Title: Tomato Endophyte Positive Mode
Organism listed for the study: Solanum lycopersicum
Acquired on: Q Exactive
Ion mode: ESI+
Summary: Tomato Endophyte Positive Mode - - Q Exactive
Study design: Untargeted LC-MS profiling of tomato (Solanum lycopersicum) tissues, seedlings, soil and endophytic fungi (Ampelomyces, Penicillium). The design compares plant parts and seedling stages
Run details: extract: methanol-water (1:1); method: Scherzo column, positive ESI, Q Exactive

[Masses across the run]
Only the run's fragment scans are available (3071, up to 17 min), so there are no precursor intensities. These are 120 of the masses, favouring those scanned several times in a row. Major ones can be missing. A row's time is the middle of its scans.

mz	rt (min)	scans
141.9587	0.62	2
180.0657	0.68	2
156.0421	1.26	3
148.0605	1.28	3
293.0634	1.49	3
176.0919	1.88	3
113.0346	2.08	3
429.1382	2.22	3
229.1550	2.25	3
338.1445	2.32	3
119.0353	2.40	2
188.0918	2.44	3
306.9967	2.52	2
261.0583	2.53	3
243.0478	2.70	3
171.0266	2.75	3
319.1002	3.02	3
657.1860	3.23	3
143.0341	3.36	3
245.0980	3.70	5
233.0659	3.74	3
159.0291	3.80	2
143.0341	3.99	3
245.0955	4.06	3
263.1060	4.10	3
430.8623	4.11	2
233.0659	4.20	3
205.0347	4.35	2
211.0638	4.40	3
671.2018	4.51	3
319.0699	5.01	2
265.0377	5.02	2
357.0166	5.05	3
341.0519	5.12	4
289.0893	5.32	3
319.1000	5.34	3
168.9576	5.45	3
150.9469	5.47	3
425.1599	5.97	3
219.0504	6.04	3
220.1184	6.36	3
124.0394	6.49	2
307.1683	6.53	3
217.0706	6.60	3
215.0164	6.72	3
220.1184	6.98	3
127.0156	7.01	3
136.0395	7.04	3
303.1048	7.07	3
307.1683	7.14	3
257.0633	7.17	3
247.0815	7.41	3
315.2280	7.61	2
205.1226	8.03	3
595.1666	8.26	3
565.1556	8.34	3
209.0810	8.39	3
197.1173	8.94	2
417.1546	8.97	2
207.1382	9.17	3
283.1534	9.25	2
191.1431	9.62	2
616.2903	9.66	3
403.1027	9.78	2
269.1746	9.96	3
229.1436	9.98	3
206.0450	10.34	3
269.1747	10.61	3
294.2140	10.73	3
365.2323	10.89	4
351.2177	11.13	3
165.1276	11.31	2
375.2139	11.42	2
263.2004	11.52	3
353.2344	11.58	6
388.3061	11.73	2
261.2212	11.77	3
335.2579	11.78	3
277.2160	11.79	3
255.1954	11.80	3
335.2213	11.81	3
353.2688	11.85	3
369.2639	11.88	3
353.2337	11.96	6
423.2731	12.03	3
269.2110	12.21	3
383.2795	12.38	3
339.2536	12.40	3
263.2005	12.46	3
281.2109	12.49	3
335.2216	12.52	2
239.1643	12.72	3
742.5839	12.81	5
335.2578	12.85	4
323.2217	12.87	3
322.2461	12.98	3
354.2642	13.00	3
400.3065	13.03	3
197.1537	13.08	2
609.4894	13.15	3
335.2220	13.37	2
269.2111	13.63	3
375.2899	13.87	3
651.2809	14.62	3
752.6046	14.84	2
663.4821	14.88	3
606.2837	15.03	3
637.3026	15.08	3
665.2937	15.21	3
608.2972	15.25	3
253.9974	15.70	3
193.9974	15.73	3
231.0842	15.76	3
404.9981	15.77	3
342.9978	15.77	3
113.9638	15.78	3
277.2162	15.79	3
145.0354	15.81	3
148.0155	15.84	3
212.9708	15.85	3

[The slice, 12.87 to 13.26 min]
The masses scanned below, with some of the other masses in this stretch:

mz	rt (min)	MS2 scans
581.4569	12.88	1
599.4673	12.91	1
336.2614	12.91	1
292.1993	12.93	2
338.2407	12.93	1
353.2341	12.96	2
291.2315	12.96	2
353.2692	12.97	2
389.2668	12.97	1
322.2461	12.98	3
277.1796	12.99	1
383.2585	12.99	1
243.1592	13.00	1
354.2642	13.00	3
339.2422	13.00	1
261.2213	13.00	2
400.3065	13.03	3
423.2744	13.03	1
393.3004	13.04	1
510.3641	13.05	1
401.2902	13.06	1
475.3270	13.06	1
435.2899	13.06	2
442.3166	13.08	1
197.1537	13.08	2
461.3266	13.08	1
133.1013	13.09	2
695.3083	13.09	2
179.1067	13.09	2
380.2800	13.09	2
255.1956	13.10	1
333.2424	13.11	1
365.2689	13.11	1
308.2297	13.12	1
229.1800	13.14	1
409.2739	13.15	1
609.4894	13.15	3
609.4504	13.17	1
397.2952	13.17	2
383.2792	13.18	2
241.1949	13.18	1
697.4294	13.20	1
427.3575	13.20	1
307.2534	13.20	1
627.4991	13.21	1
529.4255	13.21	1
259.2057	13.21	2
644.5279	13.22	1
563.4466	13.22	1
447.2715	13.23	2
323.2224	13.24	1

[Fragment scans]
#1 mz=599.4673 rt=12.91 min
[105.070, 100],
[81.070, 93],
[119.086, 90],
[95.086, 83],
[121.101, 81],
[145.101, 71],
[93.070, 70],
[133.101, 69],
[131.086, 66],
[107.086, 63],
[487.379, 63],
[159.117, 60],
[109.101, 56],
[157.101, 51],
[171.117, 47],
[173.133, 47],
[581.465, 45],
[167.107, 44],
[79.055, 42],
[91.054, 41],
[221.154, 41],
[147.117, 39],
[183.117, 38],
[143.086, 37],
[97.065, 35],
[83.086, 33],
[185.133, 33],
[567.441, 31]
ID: The ion is C38H63O5+. A better scan would help confirm this. Estimated probability 0.97.
Fragment ions:
567.441 C37H59O4+
487.379 C31H51O4+
221.154 C14H21O2+
185.133 C14H17+
183.117 C14H15+
173.133 C13H17+
171.117 C13H15+
167.107 C10H15O2+
159.117 C12H15+
157.101 C12H13+
147.117 C11H15+
145.101 C11H13+
143.086 C11H11+
133.101 C10H13+
131.086 C10H11+
119.086 C9H11+
109.101 C8H13+
107.086 C8H11+
105.070 C8H9+
97.065 C6H9O+
95.086 C7H11+
93.070 C7H9+
91.054 C7H7+
83.086 C6H11+
81.070 C6H9+
79.055 C6H7+

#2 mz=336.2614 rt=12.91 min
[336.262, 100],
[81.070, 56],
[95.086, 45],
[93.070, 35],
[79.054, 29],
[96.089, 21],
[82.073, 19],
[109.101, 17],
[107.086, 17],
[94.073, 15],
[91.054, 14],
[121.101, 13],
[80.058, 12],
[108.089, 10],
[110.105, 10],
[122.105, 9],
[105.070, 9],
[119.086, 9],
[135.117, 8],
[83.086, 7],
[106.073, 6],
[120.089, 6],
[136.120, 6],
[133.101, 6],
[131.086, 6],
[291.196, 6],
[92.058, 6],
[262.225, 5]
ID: The ion is C21H35O3+. What was isolated is the M+1 isotope of that ion. Estimated probability 0.98.

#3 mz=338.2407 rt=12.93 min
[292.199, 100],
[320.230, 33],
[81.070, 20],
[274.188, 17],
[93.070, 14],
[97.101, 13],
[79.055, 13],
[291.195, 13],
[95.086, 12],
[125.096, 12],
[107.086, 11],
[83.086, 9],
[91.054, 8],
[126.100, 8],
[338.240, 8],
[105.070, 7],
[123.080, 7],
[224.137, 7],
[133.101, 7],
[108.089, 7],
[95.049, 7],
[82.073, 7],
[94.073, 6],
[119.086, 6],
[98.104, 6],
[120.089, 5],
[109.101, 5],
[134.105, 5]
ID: The ion is C20H33O4+. What was isolated is the M+1 isotope of that ion.

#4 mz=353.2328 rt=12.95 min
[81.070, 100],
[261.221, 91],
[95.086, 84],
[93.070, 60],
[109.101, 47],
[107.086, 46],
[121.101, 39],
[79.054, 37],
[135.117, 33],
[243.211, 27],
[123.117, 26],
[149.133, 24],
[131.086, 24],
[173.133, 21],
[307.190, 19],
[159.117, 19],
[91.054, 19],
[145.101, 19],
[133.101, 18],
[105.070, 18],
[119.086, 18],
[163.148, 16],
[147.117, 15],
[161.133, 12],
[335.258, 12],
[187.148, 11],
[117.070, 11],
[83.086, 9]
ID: Ion formula probably C20H33O5+. Estimated probability 0.64.
Fragment ions:
307.190 C18H27O4+
261.221 C18H29O+
243.211 C18H27+
187.148 C14H19+
173.133 C13H17+
163.148 C12H19+
161.133 C12H17+
159.117 C12H15+
149.133 C11H17+
147.117 C11H15+
145.101 C11H13+
135.117 C10H15+
133.101 C10H13+
131.086 C10H11+
123.117 C9H15+
119.086 C9H11+
117.070 C9H9+
109.101 C8H13+
107.086 C8H11+
105.070 C8H9+
95.086 C7H11+
93.070 C7H9+
91.054 C7H7+
83.086 C6H11+
81.070 C6H9+
79.054 C6H7+

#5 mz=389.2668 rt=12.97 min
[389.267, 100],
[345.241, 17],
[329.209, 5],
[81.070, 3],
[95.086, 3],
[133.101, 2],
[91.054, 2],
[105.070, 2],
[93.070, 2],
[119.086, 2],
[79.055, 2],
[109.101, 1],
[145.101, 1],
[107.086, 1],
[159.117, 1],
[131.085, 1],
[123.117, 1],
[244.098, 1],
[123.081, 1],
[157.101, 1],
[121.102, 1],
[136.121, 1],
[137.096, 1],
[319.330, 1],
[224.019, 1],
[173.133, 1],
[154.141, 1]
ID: Ion formula probably C22H38NaO4+. Estimated probability 0.66.
Fragment ions:
389.267 C22H38NaO4+ precursor
345.241 C20H34NaO3+
329.209 C19H30NaO3+
159.117 C12H15+
157.101 C12H13+
145.101 C11H13+
133.101 C10H13+
131.085 C10H11+
123.117 C9H15+
123.081 C8H11O+
119.086 C9H11+
109.101 C8H13+
107.086 C8H11+
105.070 C8H9+
95.086 C7H11+
93.070 C7H9+
91.054 C7H7+
81.070 C6H9+
79.055 C6H7+

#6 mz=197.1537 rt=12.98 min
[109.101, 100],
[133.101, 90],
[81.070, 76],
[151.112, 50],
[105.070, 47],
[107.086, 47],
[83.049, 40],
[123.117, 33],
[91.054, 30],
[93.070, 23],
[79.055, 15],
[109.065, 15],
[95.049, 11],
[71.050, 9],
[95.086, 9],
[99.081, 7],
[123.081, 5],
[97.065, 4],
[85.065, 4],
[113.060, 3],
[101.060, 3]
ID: The ion is C12H21O2+. Estimated probability 1.00.
Fragment ions:
151.112 C10H15O+
133.101 C10H13+
123.117 C9H15+
123.081 C8H11O+
109.101 C8H13+
109.065 C7H9O+
107.086 C8H11+
105.070 C8H9+
99.081 C6H11O+
97.065 C6H9O+
95.086 C7H11+
95.049 C6H7O+
93.070 C7H9+
91.054 C7H7+
85.065 C5H9O+
83.049 C5H7O+
81.070 C6H9+
79.055 C6H7+
71.050 C4H7O+

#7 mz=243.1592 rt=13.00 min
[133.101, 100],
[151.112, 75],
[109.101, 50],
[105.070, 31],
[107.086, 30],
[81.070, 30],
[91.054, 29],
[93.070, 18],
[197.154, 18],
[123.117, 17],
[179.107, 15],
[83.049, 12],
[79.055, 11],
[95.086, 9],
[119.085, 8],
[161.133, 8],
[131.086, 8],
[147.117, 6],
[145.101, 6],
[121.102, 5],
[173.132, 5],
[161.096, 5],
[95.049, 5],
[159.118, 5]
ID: Ion C13H23O4+, likely [M+H]+ of C13H22O4; structure open. Estimated probability 0.96.
Fragment ions:
197.154 C12H21O2+
179.107 C11H15O2+
161.133 C12H17+
161.096 C11H13O+
159.118 C12H15+
151.112 C10H15O+
147.117 C11H15+
145.101 C11H13+
133.101 C10H13+
131.086 C10H11+
123.117 C9H15+
119.085 C9H11+
109.101 C8H13+
107.086 C8H11+
105.070 C8H9+
95.086 C7H11+
95.049 C6H7O+
93.070 C7H9+
91.054 C7H7+
83.049 C5H7O+
81.070 C6H9+
79.055 C6H7+

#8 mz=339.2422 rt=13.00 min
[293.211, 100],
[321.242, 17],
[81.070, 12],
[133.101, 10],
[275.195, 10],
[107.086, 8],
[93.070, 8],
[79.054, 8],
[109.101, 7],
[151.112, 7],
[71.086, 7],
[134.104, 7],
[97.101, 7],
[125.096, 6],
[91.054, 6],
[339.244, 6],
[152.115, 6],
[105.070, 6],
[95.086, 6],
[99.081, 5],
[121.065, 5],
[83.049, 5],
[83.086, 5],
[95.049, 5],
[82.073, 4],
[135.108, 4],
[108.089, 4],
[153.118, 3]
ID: Low-mass fragments fit 151.112 C10H15O+, 133.101 C10H13+, 125.096 C8H13O+, 121.065 C8H9O+, 109.101 C8H13+, 107.086 C8H11+, 105.070 C8H9+, 99.081 C6H11O+, 97.101 C7H13+, 95.086 C7H11+, 93.070 C7H9+, 91.054 C7H7+, 81.070 C6H9+, 79.054 C6H7+, 71.086 C5H11+.

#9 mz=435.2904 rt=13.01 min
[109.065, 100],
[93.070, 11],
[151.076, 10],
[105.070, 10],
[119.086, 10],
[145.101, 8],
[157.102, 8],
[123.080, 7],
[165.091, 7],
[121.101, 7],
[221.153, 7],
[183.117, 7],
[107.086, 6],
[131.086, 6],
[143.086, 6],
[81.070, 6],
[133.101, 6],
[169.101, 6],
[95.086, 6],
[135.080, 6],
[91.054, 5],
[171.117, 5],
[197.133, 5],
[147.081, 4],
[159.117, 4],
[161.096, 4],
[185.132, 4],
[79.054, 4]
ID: The ion is C29H39O3+. Estimated probability 0.98.
Fragment ions:
221.153 C14H21O2+
197.133 C15H17+
183.117 C14H15+
171.117 C13H15+
169.101 C13H13+
165.091 C10H13O2+
157.102 C12H13+
151.076 C9H11O2+
147.081 C10H11O+
145.101 C11H13+
143.086 C11H11+
135.080 C9H11O+
133.101 C10H13+
131.086 C10H11+
123.080 C8H11O+
119.086 C9H11+
109.065 C7H9O+
107.086 C8H11+
105.070 C8H9+
95.086 C7H11+
93.070 C7H9+
91.054 C7H7+
81.070 C6H9+

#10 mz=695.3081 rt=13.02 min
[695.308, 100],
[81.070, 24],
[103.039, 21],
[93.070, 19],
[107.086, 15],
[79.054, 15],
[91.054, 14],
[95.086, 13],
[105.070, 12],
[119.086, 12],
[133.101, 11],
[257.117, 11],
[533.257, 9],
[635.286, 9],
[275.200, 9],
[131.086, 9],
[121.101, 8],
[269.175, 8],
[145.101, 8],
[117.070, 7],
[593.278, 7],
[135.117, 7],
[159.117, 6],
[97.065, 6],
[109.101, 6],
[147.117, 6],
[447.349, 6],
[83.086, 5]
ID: Neutral losses: C2H4O2 to 635.286, C6H10O5 to 533.257. Low-mass fragments fit 159.117 C12H15+, 147.117 C11H15+, 145.101 C11H13+, 135.117 C10H15+, 133.101 C10H13+, 131.086 C10H11+, 119.086 C9H11+, 117.070 C9H9+, 109.101 C8H13+, 107.086 C8H11+, 105.070 C8H9+, 103.039 C4H7O3+, 97.065 C6H9O+, 95.086 C7H11+, 93.070 C7H9+, 91.054 C7H7+, 83.086 C6H11+, 81.070 C6H9+, 79.054 C6H7+. Often a marker: 91.054 (benzyl or tropylium); isomers are possible. Ranked ion formulas (unconfirmed): C38H47O12+, score 0.26.

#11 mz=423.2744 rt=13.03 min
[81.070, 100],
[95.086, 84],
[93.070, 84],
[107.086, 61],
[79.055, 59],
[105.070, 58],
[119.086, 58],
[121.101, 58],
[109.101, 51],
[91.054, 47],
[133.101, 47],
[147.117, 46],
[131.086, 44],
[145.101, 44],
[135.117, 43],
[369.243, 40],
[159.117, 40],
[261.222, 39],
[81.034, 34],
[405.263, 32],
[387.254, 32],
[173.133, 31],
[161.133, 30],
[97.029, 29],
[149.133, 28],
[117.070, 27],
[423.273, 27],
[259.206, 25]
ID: The ion is C24H39O6+. Estimated probability 0.99.
Fragment ions:
423.273 C24H39O6+ precursor
405.263 C24H37O5+
387.254 C24H35O4+
369.243 C24H33O3+
261.222 C18H29O+
259.206 C18H27O+
173.133 C13H17+
161.133 C12H17+
159.117 C12H15+
149.133 C11H17+
147.117 C11H15+
145.101 C11H13+
135.117 C10H15+
133.101 C10H13+
131.086 C10H11+
119.086 C9H11+
117.070 C9H9+
109.101 C8H13+
107.086 C8H11+
105.070 C8H9+
97.029 C5H5O2+
95.086 C7H11+
93.070 C7H9+
91.054 C7H7+
81.070 C6H9+
81.034 C5H5O+
79.055 C6H7+

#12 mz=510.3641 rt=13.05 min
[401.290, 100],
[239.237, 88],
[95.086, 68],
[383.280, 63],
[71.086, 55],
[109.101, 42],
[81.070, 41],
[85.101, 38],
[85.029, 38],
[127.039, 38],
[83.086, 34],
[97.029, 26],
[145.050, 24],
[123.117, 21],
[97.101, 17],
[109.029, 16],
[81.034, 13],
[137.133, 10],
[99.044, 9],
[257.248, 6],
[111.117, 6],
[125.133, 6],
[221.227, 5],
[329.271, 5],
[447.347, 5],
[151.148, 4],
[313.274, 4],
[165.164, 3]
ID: Ion C25H52NO9+, likely [M+NH4]+ of C25H48O9; structure open. Estimated probability 0.92.
Fragment ions:
401.290 C22H41O6+
383.280 C22H39O5+
329.271 C19H37O4+
313.274 C19H37O3+
257.248 C16H33O2+
239.237 C16H31O+
221.227 C16H29+
151.148 C11H19+
145.050 C6H9O4+
137.133 C10H17+
127.039 C6H7O3+
125.133 C9H17+
123.117 C9H15+
111.117 C8H15+
109.101 C8H13+
109.029 C6H5O2+
99.044 C5H7O2+
97.101 C7H13+
97.029 C5H5O2+
95.086 C7H11+
85.101 C6H13+
85.029 C4H5O2+
83.086 C6H11+
81.070 C6H9+
81.034 C5H5O+
71.086 C5H11+
Chance of each structure for C25H48O9 [M+NH4]+:
0.14 CCCCCCCCCCCCCCCC(=O)OCC1OC(OCC(O)CO)C(O)C(O)C1O
0.03 CCCCCCCCCCCCCCCC(=O)OCC1OC(OC(CO)CO)C(O)C(O)C1O (in silico)
0.83 other

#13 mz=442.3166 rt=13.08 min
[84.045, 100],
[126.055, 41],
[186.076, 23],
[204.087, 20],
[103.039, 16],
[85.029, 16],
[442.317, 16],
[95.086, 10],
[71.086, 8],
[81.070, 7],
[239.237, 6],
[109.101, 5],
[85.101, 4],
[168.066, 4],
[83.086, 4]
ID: The ion is C24H44NO6+. Estimated probability 1.00.
Fragment ions:
442.317 C24H44NO6+ precursor
239.237 C16H31O+
204.087 C8H14NO5+
186.076 C8H12NO4+
168.066 C8H10NO3+
126.055 C6H8NO2+
109.101 C8H13+
103.039 C4H7O3+
95.086 C7H11+
85.101 C6H13+
85.029 C4H5O2+
84.045 C4H6NO+
81.070 C6H9+
71.086 C5H11+
Chance of each structure:
0.10 CCCCCCCCCCCCCCCC(=O)N(C(C)=O)C1C(O)OC(CO)C(O)C1O as [M+H-H2O]+ (in silico)
0.03 CCCCCCCCCCCCCCCC(=O)OCC(O)COC(=O)C1CCC(=O)N1 as [M+H]+
0.87 other

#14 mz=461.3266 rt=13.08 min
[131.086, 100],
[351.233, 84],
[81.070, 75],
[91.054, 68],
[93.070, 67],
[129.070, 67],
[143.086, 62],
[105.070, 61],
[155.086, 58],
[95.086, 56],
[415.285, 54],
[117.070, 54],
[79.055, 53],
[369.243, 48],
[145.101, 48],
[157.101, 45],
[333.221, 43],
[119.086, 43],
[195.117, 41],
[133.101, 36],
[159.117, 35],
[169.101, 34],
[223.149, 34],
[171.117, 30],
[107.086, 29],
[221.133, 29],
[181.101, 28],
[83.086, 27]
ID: Ion formula probably C28H45O5+. Estimated probability 0.77.
Fragment ions:
415.285 C26H39O4+
223.149 C17H19+
221.133 C17H17+
195.117 C15H15+
181.101 C14H13+
171.117 C13H15+
169.101 C13H13+
159.117 C12H15+
157.101 C12H13+
155.086 C12H11+
145.101 C11H13+
143.086 C11H11+
133.101 C10H13+
131.086 C10H11+
129.070 C10H9+
119.086 C9H11+
117.070 C9H9+
107.086 C8H11+
105.070 C8H9+
95.086 C7H11+
93.070 C7H9+
91.054 C7H7+
83.086 C6H11+
81.070 C6H9+
79.055 C6H7+

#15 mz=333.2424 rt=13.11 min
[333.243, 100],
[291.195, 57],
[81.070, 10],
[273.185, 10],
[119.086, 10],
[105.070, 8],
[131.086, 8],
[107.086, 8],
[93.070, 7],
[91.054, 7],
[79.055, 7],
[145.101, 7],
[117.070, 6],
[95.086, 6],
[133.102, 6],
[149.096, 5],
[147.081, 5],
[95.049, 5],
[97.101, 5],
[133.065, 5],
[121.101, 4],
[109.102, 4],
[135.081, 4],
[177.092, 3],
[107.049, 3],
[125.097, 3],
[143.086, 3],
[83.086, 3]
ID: The ion is C21H33O3+. Estimated probability 1.00.
Fragment ions:
333.243 C21H33O3+ precursor
291.195 C18H27O3+
273.185 C18H25O2+
177.092 C11H13O2+
149.096 C10H13O+
147.081 C10H11O+
145.101 C11H13+
143.086 C11H11+
135.081 C9H11O+
133.102 C10H13+
133.065 C9H9O+
131.086 C10H11+
125.097 C8H13O+
119.086 C9H11+
117.070 C9H9+
109.102 C8H13+
107.086 C8H11+
107.049 C7H7O+
105.070 C8H9+
97.101 C7H13+
95.086 C7H11+
95.049 C6H7O+
93.070 C7H9+
91.054 C7H7+
83.086 C6H11+
81.070 C6H9+
79.055 C6H7+

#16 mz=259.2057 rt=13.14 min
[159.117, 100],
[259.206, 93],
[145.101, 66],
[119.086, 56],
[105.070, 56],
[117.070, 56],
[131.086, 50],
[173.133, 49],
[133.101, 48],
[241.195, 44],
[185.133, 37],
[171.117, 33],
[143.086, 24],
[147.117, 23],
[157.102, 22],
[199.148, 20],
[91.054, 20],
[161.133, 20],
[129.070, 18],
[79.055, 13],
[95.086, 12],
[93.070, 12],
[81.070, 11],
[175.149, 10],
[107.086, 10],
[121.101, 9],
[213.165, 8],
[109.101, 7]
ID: The ion is C18H27O+. Estimated probability 1.00.
Fragment ions:
259.206 C18H27O+ precursor
241.195 C18H25+
213.165 C16H21+
199.148 C15H19+
185.133 C14H17+
175.149 C13H19+
173.133 C13H17+
171.117 C13H15+
161.133 C12H17+
159.117 C12H15+
157.102 C12H13+
147.117 C11H15+
145.101 C11H13+
143.086 C11H11+
133.101 C10H13+
131.086 C10H11+
129.070 C10H9+
119.086 C9H11+
117.070 C9H9+
109.101 C8H13+
107.086 C8H11+
105.070 C8H9+
95.086 C7H11+
93.070 C7H9+
91.054 C7H7+
81.070 C6H9+
79.055 C6H7+

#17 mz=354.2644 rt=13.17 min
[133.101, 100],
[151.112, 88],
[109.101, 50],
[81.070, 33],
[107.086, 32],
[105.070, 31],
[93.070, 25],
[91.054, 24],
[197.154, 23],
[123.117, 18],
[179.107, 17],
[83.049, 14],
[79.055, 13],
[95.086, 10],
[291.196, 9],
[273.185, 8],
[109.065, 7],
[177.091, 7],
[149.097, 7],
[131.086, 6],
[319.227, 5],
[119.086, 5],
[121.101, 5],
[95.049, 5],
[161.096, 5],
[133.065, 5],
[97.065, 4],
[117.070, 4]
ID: The ion is C20H36NO4+. Estimated probability 1.00. Class: Fatty Acyls.
Fragment ions:
319.227 C20H31O3+
291.196 C18H27O3+
273.185 C18H25O2+
197.154 C12H21O2+
179.107 C11H15O2+
177.091 C11H13O2+
161.096 C11H13O+
151.112 C10H15O+
149.097 C10H13O+
133.101 C10H13+
133.065 C9H9O+
131.086 C10H11+
123.117 C9H15+
119.086 C9H11+
109.101 C8H13+
109.065 C7H9O+
107.086 C8H11+
105.070 C8H9+
97.065 C6H9O+
95.086 C7H11+
95.049 C6H7O+
93.070 C7H9+
91.054 C7H7+
83.049 C5H7O+
81.070 C6H9+
79.055 C6H7+

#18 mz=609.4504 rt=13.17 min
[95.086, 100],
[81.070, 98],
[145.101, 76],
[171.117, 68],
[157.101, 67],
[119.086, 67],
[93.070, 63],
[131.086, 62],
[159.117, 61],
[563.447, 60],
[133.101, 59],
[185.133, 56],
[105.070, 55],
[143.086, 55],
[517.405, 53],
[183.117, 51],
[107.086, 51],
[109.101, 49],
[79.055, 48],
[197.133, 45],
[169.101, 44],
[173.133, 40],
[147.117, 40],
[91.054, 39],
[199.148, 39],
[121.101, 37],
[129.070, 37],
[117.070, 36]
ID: The ion is C39H61O5+. Estimated probability 0.95.
Fragment ions:
563.447 C38H59O3+
517.405 C36H53O2+
199.148 C15H19+
197.133 C15H17+
185.133 C14H17+
183.117 C14H15+
173.133 C13H17+
171.117 C13H15+
169.101 C13H13+
159.117 C12H15+
157.101 C12H13+
147.117 C11H15+
145.101 C11H13+
143.086 C11H11+
133.101 C10H13+
131.086 C10H11+
129.070 C10H9+
119.086 C9H11+
117.070 C9H9+
109.101 C8H13+
107.086 C8H11+
105.070 C8H9+
95.086 C7H11+
93.070 C7H9+
91.054 C7H7+
81.070 C6H9+
79.055 C6H7+

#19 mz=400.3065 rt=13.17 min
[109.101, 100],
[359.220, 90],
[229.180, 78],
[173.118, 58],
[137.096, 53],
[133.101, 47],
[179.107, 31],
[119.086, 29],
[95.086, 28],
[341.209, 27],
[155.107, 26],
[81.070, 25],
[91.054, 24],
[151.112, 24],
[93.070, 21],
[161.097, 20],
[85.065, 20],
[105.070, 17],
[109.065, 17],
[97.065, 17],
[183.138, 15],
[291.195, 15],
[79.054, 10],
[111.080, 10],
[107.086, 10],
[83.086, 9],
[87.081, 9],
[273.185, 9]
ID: The ion is C22H42NO5+. Another ion of the same compound would help confirm this. Estimated probability 0.92.
Fragment ions:
229.180 C13H25O3+
183.138 C11H19O2+
179.107 C11H15O2+
173.118 C9H17O3+
161.097 C11H13O+
155.107 C9H15O2+
151.112 C10H15O+
137.096 C9H13O+
133.101 C10H13+
119.086 C9H11+
111.080 C7H11O+
109.101 C8H13+
109.065 C7H9O+
107.086 C8H11+
105.070 C8H9+
97.065 C6H9O+
95.086 C7H11+
93.070 C7H9+
91.054 C7H7+
87.081 C5H11O+
85.065 C5H9O+
83.086 C6H11+
81.070 C6H9+
79.054 C6H7+

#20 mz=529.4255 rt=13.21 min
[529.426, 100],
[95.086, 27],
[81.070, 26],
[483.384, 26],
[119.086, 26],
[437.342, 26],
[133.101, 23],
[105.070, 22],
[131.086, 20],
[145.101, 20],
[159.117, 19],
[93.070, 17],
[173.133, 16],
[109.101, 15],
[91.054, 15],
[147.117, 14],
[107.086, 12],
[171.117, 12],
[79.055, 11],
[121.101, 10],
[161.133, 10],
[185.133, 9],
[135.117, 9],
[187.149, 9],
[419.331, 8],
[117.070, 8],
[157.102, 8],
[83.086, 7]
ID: The ion is C34H57O4+. Estimated probability 0.92.
Fragment ions:
529.426 C34H57O4+ precursor
483.384 C32H51O3+
187.149 C14H19+
185.133 C14H17+
173.133 C13H17+
171.117 C13H15+
161.133 C12H17+
159.117 C12H15+
157.102 C12H13+
147.117 C11H15+
145.101 C11H13+
135.117 C10H15+
133.101 C10H13+
131.086 C10H11+
119.086 C9H11+
117.070 C9H9+
109.101 C8H13+
107.086 C8H11+
105.070 C8H9+
95.086 C7H11+
93.070 C7H9+
91.054 C7H7+
83.086 C6H11+
81.070 C6H9+
79.055 C6H7+

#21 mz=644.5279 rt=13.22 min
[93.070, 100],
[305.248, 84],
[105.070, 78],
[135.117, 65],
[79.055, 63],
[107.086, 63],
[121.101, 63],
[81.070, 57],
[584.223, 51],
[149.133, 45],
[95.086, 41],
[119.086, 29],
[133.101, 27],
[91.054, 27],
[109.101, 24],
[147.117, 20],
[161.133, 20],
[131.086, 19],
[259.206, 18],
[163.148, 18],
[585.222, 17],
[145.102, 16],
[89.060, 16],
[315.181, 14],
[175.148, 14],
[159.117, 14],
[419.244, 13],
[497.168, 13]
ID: Ion C40H70NO5+, likely [M+NH4]+ of C40H66O5; structure open. Estimated probability 0.89.
Fragment ions:
305.248 C20H33O2+
259.206 C18H27O+
175.148 C13H19+
163.148 C12H19+
161.133 C12H17+
159.117 C12H15+
149.133 C11H17+
147.117 C11H15+
145.102 C11H13+
135.117 C10H15+
133.101 C10H13+
131.086 C10H11+
119.086 C9H11+
109.101 C8H13+
107.086 C8H11+
105.070 C8H9+
95.086 C7H11+
93.070 C7H9+
91.054 C7H7+
81.070 C6H9+
79.055 C6H7+

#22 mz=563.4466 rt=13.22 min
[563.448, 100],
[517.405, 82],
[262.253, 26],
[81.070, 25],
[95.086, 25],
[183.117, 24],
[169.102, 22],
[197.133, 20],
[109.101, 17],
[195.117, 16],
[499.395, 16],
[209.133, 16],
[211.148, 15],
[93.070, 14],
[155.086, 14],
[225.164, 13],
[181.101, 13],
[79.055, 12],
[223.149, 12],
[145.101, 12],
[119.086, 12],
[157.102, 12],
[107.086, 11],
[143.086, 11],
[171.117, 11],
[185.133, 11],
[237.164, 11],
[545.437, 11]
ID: Neutral losses: H2O to 545.437, C2H6O to 517.405. Low-mass fragments fit 171.117 C13H15+, 169.102 C13H13+, 157.102 C12H13+, 155.086 C12H11+, 145.101 C11H13+, 143.086 C11H11+, 119.086 C9H11+, 109.101 C8H13+, 107.086 C8H11+, 95.086 C7H11+, 93.070 C7H9+, 81.070 C6H9+, 79.055 C6H7+.

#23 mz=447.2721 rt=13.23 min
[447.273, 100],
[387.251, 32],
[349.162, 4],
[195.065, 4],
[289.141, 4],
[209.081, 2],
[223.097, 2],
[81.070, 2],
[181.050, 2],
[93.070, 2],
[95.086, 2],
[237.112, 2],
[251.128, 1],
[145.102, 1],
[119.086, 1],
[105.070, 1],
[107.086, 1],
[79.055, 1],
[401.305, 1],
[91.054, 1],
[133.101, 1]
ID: Ion C24H40NaO6+, likely [M+Na]+ of C24H40O6; structure open. Estimated probability 0.99.
Fragment ions:
447.273 C24H40NaO6+ precursor
387.251 C22H36NaO4+
349.162 C17H26NaO6+
289.141 C15H22NaO4+
251.128 C14H19O4+
237.112 C13H17O4+
223.097 C12H15O4+
209.081 C11H13O4+
195.065 C10H11O4+
181.050 C9H9O4+
145.102 C11H13+
119.086 C9H11+
95.086 C7H11+
93.070 C7H9+
81.070 C6H9+

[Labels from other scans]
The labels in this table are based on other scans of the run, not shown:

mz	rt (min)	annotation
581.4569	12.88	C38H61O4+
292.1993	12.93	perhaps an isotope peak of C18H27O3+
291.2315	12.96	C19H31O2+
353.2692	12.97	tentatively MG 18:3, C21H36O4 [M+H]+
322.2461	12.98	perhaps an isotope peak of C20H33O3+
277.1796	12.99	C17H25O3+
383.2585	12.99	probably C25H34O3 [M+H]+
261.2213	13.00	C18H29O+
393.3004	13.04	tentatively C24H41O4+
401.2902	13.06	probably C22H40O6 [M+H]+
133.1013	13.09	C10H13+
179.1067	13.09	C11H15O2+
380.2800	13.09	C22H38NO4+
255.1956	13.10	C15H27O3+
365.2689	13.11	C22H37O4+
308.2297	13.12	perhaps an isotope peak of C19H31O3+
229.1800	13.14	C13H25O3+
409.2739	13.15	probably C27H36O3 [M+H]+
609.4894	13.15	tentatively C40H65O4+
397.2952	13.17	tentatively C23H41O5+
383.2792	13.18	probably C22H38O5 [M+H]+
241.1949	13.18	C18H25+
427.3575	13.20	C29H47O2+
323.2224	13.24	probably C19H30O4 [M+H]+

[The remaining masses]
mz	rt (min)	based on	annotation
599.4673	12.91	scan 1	probably C38H63O5+
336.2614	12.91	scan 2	perhaps an isotope peak of C21H35O3+
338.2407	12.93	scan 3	perhaps an isotope peak of C20H33O4+
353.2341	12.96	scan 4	tentatively C20H33O5+
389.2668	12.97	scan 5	tentatively C22H38NaO4+
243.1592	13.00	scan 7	probably C13H22O4 [M+H]+
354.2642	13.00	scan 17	C20H36NO4+
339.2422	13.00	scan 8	unknown
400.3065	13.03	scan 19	probably C22H42NO5+
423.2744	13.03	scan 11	C24H39O6+
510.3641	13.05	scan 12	probably C25H48O9 [M+NH4]+
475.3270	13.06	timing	probably [M+H-H2O]+ of the molecule that gives 510.3641 (C25H48O9)
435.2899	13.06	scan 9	C29H39O3+
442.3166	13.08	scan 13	C24H44NO6+
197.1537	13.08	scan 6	C12H21O2+
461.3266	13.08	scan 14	tentatively C28H45O5+
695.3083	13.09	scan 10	unknown
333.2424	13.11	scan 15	C21H33O3+
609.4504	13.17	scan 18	C39H61O5+
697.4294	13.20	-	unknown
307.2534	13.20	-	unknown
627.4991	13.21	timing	probably [M+H]+ of the molecule that gives 644.5279 (C40H66O5)
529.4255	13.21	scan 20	C34H57O4+
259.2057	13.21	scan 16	C18H27O+
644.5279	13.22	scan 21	probably C40H66O5 [M+NH4]+
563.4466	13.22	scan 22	unknown
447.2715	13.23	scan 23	probably C24H40O6 [M+Na]+

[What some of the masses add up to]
- At 13.05 min, 2 masses probably come from one molecule, C25H48O9: 510.3641 [M+NH4]+ and 475.3270 [M+H-H2O]+.
- At 13.22 min, 2 masses probably come from one molecule, C40H66O5: 644.5279 [M+NH4]+ and 627.4991 [M+H]+.